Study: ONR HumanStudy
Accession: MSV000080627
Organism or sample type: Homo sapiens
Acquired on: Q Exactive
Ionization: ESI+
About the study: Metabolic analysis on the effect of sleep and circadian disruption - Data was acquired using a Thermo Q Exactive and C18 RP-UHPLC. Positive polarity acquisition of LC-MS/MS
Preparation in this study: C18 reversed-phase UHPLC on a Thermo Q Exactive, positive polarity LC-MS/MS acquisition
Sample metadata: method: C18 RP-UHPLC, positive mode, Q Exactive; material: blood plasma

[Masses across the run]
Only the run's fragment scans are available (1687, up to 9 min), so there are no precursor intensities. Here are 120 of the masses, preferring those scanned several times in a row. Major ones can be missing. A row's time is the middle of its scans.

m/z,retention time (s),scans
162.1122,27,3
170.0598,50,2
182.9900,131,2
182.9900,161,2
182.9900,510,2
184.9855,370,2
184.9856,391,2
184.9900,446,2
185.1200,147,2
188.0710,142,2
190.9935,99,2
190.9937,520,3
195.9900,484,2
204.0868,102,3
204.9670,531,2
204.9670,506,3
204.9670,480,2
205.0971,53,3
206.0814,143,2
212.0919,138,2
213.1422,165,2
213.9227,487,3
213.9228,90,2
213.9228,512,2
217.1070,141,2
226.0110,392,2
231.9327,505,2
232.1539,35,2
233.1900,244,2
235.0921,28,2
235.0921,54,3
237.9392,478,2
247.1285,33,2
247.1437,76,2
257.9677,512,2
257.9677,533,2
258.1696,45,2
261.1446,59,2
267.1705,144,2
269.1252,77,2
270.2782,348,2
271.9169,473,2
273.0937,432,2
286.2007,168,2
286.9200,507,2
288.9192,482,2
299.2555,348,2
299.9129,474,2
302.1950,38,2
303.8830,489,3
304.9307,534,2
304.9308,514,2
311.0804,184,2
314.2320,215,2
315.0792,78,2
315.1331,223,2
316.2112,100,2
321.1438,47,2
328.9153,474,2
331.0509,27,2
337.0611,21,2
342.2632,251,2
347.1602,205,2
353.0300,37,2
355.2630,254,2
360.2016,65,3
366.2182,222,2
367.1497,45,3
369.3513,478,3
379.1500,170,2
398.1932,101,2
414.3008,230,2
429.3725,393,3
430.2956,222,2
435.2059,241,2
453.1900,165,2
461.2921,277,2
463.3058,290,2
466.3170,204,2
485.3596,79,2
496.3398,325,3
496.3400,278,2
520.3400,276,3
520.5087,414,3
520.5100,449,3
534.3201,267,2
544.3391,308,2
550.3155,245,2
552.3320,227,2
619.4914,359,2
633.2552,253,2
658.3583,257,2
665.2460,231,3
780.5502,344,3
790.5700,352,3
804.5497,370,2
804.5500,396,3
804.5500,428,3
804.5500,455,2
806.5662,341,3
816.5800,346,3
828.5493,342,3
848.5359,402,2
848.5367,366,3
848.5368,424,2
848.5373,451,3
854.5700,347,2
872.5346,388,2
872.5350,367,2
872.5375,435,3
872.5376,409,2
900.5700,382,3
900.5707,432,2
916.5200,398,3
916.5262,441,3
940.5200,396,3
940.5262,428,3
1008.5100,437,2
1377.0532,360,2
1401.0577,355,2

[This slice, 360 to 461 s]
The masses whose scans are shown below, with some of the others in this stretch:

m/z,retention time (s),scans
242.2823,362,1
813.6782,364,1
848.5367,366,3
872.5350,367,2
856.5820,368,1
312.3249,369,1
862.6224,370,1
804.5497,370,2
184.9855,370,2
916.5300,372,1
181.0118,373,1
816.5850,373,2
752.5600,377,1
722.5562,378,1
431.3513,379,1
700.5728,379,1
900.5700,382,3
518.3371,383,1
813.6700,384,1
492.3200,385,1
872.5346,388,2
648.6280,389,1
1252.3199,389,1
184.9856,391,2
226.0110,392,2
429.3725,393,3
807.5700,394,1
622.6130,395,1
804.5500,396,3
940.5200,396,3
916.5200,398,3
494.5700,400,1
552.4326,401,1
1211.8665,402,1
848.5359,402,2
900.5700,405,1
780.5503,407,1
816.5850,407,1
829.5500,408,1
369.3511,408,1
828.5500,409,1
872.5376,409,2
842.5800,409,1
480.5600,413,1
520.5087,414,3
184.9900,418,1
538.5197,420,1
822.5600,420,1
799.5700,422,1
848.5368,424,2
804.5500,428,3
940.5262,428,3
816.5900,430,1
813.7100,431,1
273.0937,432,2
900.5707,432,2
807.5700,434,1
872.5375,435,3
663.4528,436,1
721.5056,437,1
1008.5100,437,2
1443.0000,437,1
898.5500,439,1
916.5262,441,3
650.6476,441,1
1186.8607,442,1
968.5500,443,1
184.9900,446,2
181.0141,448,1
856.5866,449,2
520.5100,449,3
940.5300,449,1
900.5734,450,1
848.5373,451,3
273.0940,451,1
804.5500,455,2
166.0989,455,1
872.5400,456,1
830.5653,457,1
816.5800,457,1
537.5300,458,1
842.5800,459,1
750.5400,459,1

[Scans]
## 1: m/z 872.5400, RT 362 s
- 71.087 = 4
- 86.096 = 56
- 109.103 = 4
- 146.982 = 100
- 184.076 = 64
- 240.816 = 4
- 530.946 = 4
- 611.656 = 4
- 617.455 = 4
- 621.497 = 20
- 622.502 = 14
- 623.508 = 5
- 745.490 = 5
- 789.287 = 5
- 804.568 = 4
Tentative composition C47H80NNaO10P+. This ion alone may not settle the call.
Fragment ions: 86.096: C5H12N+; 146.982: C2H5NaO4P+; 184.076: C12H10NO+

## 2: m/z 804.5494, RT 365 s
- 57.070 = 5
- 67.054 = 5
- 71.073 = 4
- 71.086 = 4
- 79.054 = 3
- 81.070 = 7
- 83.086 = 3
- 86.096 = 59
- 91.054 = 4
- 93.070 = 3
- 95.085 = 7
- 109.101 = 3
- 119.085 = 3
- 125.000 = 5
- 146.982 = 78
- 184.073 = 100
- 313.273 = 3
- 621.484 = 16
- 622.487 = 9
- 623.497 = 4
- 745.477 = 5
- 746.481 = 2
Tentative composition C44H80NNaO8P+. Class: Glycerophospholipids.
Fragment ions: 57.070: C4H9+; 67.054: C5H7+; 81.070: C6H9+; 86.096: C5H12N+; 91.054: C7H7+; 95.085: C7H11+; 146.982: C2H5NaO4P+; 745.477: C41H71NaO8P+ (C3H9N lost)

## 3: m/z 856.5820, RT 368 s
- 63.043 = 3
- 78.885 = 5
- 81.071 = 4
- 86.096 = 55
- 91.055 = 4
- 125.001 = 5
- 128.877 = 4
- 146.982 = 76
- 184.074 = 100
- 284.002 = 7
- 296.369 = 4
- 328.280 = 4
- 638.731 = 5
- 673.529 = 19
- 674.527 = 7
Tentative composition C48H84NNaO8P+. Class: Glycerophospholipids.
Fragment ions: 86.096: C5H12N+; 146.982: C2H5NaO4P+

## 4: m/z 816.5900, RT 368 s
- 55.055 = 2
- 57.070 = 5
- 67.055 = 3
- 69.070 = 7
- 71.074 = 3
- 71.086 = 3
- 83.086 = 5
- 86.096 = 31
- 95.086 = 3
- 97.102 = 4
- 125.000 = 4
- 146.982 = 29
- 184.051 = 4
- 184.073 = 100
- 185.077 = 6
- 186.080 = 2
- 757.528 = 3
Tentative composition C46H84NNaO7P+. Class: Glycerophospholipids.
Fragment ions: 57.070: C4H9+; 69.070: C5H9+; 83.086: C6H11+; 86.096: C5H12N+; 146.982: C2H5NaO4P+

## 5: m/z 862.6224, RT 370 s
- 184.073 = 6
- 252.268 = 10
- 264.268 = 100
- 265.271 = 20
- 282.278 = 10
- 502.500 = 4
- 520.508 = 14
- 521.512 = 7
[M+H]+ of Hex2Cer 18:1;O2/16:0, C46H87NO13; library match, given at the level the spectrum supports. Double-bond positions are not determined. (dihexosylceramide).
Fragment ions: 252.268: C17H34N+; 264.268: C18H34N+; 282.278: C18H36NO+; 502.500: C34H64NO+; 520.508: C34H66NO2+

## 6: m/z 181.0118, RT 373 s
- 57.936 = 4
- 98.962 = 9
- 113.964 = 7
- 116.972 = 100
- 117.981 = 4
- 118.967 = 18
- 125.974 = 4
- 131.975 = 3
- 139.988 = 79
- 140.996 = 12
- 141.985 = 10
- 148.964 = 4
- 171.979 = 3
Likely inorganic or metal-containing ion.

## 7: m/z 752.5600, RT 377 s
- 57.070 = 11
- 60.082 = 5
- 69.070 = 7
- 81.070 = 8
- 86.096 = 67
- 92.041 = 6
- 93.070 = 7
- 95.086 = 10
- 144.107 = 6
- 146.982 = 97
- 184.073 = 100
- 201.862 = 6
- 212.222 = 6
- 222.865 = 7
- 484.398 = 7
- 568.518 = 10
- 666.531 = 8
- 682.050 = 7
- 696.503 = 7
Tentative composition C43H79NO7P+.
Fragment ions: 57.070: C4H9+; 69.070: C5H9+; 81.070: C6H9+; 86.096: C5H12N+; 93.070: C7H9+; 95.086: C7H11+; 184.073: C5H15NO4P+; 568.518: C39H68O2+•

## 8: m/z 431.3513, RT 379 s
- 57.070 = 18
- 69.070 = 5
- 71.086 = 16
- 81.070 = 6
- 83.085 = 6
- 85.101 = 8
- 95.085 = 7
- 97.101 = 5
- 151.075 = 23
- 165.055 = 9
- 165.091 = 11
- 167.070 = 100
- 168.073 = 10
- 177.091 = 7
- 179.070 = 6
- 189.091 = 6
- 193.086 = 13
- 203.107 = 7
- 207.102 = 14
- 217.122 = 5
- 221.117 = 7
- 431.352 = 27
Ion formula C28H47O3+; adduct and structure open. Class: Prenol lipids.
Fragment ions: 57.070: C4H9+; 69.070: C5H9+; 71.086: C5H11+; 81.070: C6H9+; 83.085: C6H11+; 85.101: C6H13+; 95.085: C7H11+; 97.101: C7H13+; 151.075: C9H11O2+; 165.055: C9H9O3+; 165.091: C10H13O2+; 167.070: C9H11O3+; 177.091: C11H13O2+; 179.070: C10H11O3+; 189.091: C12H13O2+; 193.086: C11H13O3+; 203.107: C13H15O2+; 207.102: C12H15O3+; 217.122: C14H17O2+; 221.117: C13H17O3+; 431.352: C28H47O3+ precursor

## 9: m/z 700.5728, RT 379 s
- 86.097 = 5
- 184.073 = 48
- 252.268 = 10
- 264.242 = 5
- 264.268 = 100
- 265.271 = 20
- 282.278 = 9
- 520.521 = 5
Fragments are those of a hexosylceramide. Mass fits HexCer 18:1;O2/16:0, C40H77NO8, as [M+H]+. Double-bond positions are not determined.
Fragment ions: 252.268: C17H34N+; 264.268: C18H34N+; 282.278: C18H36NO+

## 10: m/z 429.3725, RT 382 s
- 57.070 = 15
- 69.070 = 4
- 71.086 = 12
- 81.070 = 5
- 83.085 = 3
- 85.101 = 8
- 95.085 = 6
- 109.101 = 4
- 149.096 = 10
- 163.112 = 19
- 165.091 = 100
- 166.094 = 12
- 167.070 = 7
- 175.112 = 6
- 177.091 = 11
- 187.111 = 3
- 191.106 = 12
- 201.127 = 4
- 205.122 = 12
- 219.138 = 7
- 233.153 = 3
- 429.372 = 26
Ion formula C29H49O2+; adduct and structure open. Class: Prenol lipids.
Fragment ions: 57.070: C4H9+; 71.086: C5H11+; 81.070: C6H9+; 85.101: C6H13+; 95.085: C7H11+; 149.096: C10H13O+; 163.112: C11H15O+; 165.091: C10H13O2+; 175.112: C12H15O+; 177.091: C11H13O2+; 191.106: C12H15O2+; 201.127: C14H17O+; 205.122: C13H17O2+; 219.138: C14H19O2+; 429.372: C29H49O2+ precursor

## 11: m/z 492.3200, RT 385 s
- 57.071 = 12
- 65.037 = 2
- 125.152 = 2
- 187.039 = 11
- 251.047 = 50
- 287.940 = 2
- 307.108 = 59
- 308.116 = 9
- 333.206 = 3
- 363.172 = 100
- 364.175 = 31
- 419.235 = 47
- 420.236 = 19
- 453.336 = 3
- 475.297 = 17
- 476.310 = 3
Tentatively bis(2,4-ditert-butylphenyl) hydrogen phosphate, CC(C)(C)c1ccc(OP(=O)(O)Oc2ccc(C(C)(C)C)cc2C(C)(C)C)c(C(C)(C)C)c1 (C28H43O4P, [M+NH4]+). Class: Organic phosphoric acids and derivatives.
Fragment ions: 57.071: C4H9+; 251.047: C12H12O4P+; 307.108: C16H20O4P+ (C12H27N lost); 363.172: C20H28O4P+ (C8H19N lost); 419.235: C24H36O4P+ (C4H11N lost); 475.297: C28H44O4P+ (NH3 lost)
Structure candidates for C28H43O4P [M+NH4]+, most likely first: bis(2,4-ditert-butylphenyl) hydrogen phosphate, CC(C)(C)c1ccc(OP(=O)(O)Oc2ccc(C(C)(C)C)cc2C(C)(C)C)c(C(C)(C)C)c1 (64%); bis(2,6-ditert-butylphenyl) hydrogen phosphate, CC(C)(C)c1cccc(C(C)(C)C)c1OP(=O)(O)Oc1c(C(C)(C)C)cccc1C(C)(C)C (4%); bis(3,5-ditert-butylphenyl) hydrogen phosphate, CC(C)(C)c1cc(OP(=O)(O)Oc2cc(C(C)(C)C)cc(C(C)(C)C)c2)cc(C(C)(C)C)c1 (3%); none of these (29%)

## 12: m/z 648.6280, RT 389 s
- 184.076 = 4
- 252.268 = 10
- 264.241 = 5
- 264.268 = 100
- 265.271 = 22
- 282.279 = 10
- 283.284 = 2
Fragments are those of a ceramide. Mass fits Cer 18:1;O2/24:1, C42H81NO3, as [M+H]+.
Fragment ions: 252.268: C17H34N+; 264.268: C18H34N+; 282.279: C18H36NO+

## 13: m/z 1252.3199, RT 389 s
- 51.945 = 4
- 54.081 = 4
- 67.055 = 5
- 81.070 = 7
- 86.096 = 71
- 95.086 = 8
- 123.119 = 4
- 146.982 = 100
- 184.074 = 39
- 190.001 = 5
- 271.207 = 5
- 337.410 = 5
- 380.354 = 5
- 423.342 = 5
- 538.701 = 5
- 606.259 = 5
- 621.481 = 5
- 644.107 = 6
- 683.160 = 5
Fragments with one fitting formula: 95.086 C7H11+, 86.096 C5H12N+, 81.070 C6H9+, 67.055 C5H7+. No confident formula. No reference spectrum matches.

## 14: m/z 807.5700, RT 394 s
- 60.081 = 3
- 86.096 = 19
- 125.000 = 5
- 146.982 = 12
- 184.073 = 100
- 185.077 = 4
Tentative composition C44H82NNaO8P+. Class: Glycerophospholipids. The selected precursor is its M+1 isotope peak.

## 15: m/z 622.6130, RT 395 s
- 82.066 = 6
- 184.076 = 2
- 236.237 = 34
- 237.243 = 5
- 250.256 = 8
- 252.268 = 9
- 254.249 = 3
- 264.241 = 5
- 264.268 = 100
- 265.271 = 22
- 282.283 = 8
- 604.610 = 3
Ion C40H80NO3+, likely [M+H]+ of C40H79NO3; structure open. Class: Sphingolipids.
Fragment ions: 82.066: C5H8N+; 236.237: C16H30N+; 252.268: C17H34N+; 264.268: C18H34N+

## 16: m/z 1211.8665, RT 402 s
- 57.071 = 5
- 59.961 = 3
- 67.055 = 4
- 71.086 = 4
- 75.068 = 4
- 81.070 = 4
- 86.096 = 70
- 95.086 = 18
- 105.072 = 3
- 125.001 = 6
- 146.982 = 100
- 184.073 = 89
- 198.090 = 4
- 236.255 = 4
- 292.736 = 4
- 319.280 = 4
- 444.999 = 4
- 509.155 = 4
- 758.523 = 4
Fragments with one fitting formula: 95.086 C7H11+, 86.096 C5H12N+, 57.071 C4H9+. No confident formula. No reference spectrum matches.

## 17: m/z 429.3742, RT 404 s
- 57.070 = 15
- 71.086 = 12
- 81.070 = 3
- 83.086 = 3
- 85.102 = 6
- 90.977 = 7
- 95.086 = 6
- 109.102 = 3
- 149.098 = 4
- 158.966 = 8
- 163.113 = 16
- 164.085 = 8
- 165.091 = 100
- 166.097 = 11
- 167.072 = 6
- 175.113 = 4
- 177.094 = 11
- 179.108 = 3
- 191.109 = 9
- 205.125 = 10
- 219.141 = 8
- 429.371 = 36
Ion C29H49O2+, likely [M+H]+ of C29H48O2; structure open. Class: Prenol lipids. A better scan would help confirm this.
Fragment ions: 57.070: C4H9+; 71.086: C5H11+; 85.102: C6H13+; 95.086: C7H11+; 165.091: C10H13O2+; 429.371: C29H49O2+ precursor
Structure candidates, most likely first: Cc1c(C)c2c(c(C)c1O)CCC(C)(C=CCC(C)CCCC(C)CCCC(C)C)O2 as [M+H]+ (11%); Cc1c(C)c2c(c(C)c1O)CCC(C)(CCCC(C)CCCC(C)CCCC(C)(C)O)O2 as [M+H-H2O]+ (6%); 13-hydroxy-alpha-tocopherol, Cc1c(C)c2c(c(C)c1O)CCC(C)(CCCC(C)CCCC(C)CCCC(C)CO)O2 as [M+H-H2O]+ (3%); none of these (80%)

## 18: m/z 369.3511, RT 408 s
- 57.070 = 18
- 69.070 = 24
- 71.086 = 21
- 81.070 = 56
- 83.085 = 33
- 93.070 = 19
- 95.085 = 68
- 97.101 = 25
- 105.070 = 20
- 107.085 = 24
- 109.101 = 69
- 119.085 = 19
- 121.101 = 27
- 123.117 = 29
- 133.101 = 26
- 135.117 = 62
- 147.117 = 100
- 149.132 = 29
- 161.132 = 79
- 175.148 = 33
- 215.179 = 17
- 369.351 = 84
Ion formula C27H45+; adduct and structure open. Class: Steroids and steroid derivatives.
Fragment ions: 57.070: C4H9+; 69.070: C5H9+; 71.086: C5H11+; 81.070: C6H9+; 83.085: C6H11+; 93.070: C7H9+; 95.085: C7H11+; 97.101: C7H13+; 105.070: C8H9+; 107.085: C8H11+; 109.101: C8H13+; 119.085: C9H11+; 121.101: C9H13+; 123.117: C9H15+; 133.101: C10H13+; 135.117: C10H15+; 147.117: C11H15+; 149.132: C11H17+; 161.132: C12H17+; 175.148: C13H19+ (C14H26 lost); 215.179: C16H23+ (C11H22 lost); 369.351: C27H45+ precursor

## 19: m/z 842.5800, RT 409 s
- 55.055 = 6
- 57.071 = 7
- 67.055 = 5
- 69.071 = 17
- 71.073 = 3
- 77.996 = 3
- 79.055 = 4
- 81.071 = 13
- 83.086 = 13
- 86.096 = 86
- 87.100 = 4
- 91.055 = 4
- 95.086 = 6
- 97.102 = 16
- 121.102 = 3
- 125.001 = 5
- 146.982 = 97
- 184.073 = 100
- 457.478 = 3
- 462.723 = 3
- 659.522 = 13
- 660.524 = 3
Fragments with one fitting formula: 97.102 C7H13+, 95.086 C7H11+, 86.096 C5H12N+, 83.086 C6H11+, 81.071 C6H9+, 69.071 C5H9+, 67.055 C5H7+, 57.071 C4H9+, 55.055 C4H7+. No confident formula. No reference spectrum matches.

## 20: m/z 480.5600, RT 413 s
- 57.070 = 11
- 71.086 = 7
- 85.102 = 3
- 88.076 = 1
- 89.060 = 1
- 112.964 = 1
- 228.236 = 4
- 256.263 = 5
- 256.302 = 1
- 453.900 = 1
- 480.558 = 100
Fragments with one fitting formula: 89.060 C4H9O2+, 88.076 C4H10NO+, 85.102 C6H13+, 71.086 C5H11+, 57.070 C4H9+. No confident formula. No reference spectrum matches.

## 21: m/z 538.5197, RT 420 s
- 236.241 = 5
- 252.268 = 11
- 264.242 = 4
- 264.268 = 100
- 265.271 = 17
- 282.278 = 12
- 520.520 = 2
Lipid: Cer 18:1;O2/16:0 (C34H67NO3, [M+H]+). Double-bond positions are not determined.
Fragment ions: 252.268: C17H34N+; 264.268: C18H34N+; 282.278: C18H36NO+

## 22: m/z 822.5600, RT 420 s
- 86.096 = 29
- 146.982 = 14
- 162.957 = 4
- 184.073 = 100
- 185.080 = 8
Ion C46H81NO9P+, likely [M+H]+ of C46H80NO9P; structure open. Class: Glycerophospholipids.
Fragment ions: 86.096: C5H12N+; 184.073: C5H15NO4P+; 185.080: C9H13O4+

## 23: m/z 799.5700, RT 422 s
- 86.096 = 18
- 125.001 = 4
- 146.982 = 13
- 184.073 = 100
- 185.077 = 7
A weak lead: PC 36:4;O, C44H80NO9P, [M+H]+. The selected precursor is its M+1 isotope peak.

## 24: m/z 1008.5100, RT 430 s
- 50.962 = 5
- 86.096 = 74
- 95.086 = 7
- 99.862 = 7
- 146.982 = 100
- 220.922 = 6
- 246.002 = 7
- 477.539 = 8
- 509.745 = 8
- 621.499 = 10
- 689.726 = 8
Fragments with one fitting formula: 95.086 C7H11+, 86.096 C5H12N+. No confident formula. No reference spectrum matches.

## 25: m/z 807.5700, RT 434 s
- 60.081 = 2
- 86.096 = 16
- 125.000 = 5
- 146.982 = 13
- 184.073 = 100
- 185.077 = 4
Tentative composition C44H82NNaO8P+. Class: Glycerophospholipids. The selected precursor is its M+1 isotope peak.

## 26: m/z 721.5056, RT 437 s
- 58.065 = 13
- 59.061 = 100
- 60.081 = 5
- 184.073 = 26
Tentative composition C44H70N2O4P+. This ion alone may not settle the call.
Fragment ions: 58.065: C3H8N+; 59.061: C2H7N2+; 60.081: C3H10N+; 184.073: C5H15NO4P+

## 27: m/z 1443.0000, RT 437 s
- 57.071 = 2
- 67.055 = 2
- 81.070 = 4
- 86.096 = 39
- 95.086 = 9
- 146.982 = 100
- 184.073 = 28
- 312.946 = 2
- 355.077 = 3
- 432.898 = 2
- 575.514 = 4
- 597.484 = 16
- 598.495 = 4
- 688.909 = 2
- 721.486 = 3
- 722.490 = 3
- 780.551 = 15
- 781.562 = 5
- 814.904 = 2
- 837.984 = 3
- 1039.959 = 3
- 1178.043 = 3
Fragments with one fitting formula: 95.086 C7H11+, 86.096 C5H12N+. No confident formula. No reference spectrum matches.

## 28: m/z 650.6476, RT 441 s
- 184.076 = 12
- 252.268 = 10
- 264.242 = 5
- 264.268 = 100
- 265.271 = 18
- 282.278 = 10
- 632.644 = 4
Fragments are those of a ceramide. Mass fits Cer 18:1;O2/24:0, C42H83NO3, as [M+H]+.
Fragment ions: 252.268: C17H34N+; 264.268: C18H34N+; 282.278: C18H36NO+

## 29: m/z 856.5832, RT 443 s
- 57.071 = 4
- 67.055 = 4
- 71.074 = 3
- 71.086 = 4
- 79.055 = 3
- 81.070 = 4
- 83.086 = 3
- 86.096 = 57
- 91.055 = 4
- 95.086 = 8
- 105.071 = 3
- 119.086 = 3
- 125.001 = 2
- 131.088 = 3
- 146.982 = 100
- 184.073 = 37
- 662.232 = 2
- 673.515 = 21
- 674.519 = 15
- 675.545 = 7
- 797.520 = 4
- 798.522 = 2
[M+Na]+ of PC 40:6, C48H84NO8P.
Fragment ions: 67.055: C5H7+; 81.070: C6H9+; 86.096: C5H12N+; 95.086: C7H11+; 146.982: C2H5NaO4P+

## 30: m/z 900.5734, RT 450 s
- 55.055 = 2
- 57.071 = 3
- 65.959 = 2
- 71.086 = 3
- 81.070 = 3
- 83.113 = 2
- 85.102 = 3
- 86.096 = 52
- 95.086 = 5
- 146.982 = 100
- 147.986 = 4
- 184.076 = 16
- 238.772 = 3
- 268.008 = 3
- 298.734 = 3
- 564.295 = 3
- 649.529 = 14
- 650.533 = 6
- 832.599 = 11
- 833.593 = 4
Tentative composition C49H84NNaO10P+. This ion alone may not settle the call.
Fragment ions: 86.096: C5H12N+; 95.086: C7H11+; 146.982: C2H5NaO4P+; 184.076: C12H10NO+

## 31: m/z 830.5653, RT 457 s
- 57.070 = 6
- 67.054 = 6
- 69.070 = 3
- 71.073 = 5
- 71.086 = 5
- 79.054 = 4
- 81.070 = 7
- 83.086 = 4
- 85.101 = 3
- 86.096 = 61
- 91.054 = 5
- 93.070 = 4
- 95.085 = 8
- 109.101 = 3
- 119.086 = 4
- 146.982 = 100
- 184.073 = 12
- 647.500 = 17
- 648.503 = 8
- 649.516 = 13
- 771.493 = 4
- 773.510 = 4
Tentative composition C46H82NNaO8P+. Class: Glycerophospholipids.
Fragment ions: 57.070: C4H9+; 67.054: C5H7+; 71.086: C5H11+; 81.070: C6H9+; 86.096: C5H12N+; 91.054: C7H7+; 93.070: C7H9+; 95.085: C7H11+; 146.982: C2H5NaO4P+; 771.493: C43H73NaO8P+ (C3H9N lost)

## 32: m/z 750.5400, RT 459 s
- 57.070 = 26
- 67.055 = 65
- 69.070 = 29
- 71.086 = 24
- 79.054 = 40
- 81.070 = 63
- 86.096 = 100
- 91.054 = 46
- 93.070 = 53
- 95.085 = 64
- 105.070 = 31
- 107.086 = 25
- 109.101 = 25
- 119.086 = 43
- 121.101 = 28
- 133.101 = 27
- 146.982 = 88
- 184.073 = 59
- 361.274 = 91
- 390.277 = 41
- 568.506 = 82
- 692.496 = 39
Ion formula C43H77NO7P+; adduct and structure open. Class: Glycerophospholipids.
Fragment ions: 57.070: C4H9+; 67.055: C5H7+; 69.070: C5H9+; 71.086: C5H11+; 79.054: C6H7+; 81.070: C6H9+; 86.096: C5H12N+; 91.054: C7H7+; 93.070: C7H9+; 95.085: C7H11+; 105.070: C8H9+; 107.086: C8H11+; 109.101: C8H13+; 119.086: C9H11+; 121.101: C9H13+; 133.101: C10H13+; 184.073: C5H15NO4P+; 361.274: C23H37O3+

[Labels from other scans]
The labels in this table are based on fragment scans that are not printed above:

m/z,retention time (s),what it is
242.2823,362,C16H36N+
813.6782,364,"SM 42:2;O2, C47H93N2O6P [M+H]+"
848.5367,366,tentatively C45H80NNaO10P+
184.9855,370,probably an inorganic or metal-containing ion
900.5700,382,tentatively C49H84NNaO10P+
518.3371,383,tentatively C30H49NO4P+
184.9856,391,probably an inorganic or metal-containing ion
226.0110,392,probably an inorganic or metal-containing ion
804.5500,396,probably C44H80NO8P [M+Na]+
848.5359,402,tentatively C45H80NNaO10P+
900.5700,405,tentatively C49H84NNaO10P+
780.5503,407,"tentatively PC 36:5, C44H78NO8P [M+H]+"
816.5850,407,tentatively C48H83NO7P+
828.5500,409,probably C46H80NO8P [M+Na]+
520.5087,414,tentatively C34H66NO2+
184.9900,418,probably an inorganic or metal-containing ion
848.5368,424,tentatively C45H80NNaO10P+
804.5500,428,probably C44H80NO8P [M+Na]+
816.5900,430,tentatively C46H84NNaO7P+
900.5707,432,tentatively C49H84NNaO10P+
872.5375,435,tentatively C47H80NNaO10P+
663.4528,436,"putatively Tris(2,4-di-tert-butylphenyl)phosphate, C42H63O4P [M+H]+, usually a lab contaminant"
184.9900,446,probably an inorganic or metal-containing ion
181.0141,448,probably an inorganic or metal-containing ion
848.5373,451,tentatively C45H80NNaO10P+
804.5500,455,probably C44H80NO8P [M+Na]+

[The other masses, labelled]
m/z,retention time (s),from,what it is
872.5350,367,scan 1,tentatively C47H80NNaO10P+
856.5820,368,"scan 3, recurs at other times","tentatively C48H84NNaO8P+ (perhaps background, or a peak's tail)"
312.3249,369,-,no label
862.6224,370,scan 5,"putatively Hex2Cer 18:1;O2/16:0, C46H87NO13 [M+H]+"
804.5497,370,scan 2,tentatively C44H80NNaO8P+
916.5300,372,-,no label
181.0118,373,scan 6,probably an inorganic or metal-containing ion
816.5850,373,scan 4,tentatively C46H84NNaO7P+
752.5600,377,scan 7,tentatively C43H79NO7P+
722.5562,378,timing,probably [M+Na]+ of the molecule that gives 700.5728 (HexCer 18:1;O2/16:0)
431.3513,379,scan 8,C28H47O3+
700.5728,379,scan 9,"HexCer 18:1;O2/16:0, C40H77NO8 [M+H]+"
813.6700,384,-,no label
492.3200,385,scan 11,"tentatively bis(2,4-ditert-butylphenyl) hydrogen phosphate, C28H43O4P [M+NH4]+, usually a lab contaminant"
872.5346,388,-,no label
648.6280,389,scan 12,"Cer 18:1;O2/24:1, C42H81NO3 [M+H]+"
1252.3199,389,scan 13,no label
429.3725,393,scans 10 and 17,probably C29H48O2 [M+H]+
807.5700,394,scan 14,perhaps an isotope peak of C44H82NNaO8P+
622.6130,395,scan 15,probably C40H79NO3 [M+H]+
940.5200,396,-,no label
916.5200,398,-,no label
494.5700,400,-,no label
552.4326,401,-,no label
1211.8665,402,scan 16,no label
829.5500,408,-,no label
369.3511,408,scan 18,C27H45+
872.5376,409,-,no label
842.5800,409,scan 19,no label
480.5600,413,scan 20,no label
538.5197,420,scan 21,"Cer 18:1;O2/16:0, C34H67NO3 [M+H]+"
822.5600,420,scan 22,probably C46H80NO9P [M+H]+
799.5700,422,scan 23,perhaps an isotope peak of C44H81NO9P+
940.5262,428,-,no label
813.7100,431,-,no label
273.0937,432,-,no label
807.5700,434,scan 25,perhaps an isotope peak of C44H82NNaO8P+
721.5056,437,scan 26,tentatively C44H70N2O4P+
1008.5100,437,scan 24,no label
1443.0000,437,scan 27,no label
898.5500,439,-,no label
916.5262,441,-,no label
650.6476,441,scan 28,"Cer 18:1;O2/24:0, C42H83NO3 [M+H]+"
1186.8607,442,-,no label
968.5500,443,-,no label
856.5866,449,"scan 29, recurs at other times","PC 40:6, C48H84NO8P [M+Na]+ (perhaps background, or a peak's tail)"
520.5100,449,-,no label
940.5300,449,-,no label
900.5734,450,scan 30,tentatively C49H84NNaO10P+
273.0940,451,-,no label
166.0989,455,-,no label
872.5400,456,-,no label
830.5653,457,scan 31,tentatively C46H82NNaO8P+
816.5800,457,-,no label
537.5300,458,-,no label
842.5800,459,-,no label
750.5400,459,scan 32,C43H77NO7P+

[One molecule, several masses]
- At 379 s, 2 masses probably come from one molecule, HexCer 18:1;O2/16:0 (C40H77NO8): 700.5728 [M+H]+ and 722.5562 [M+Na]+.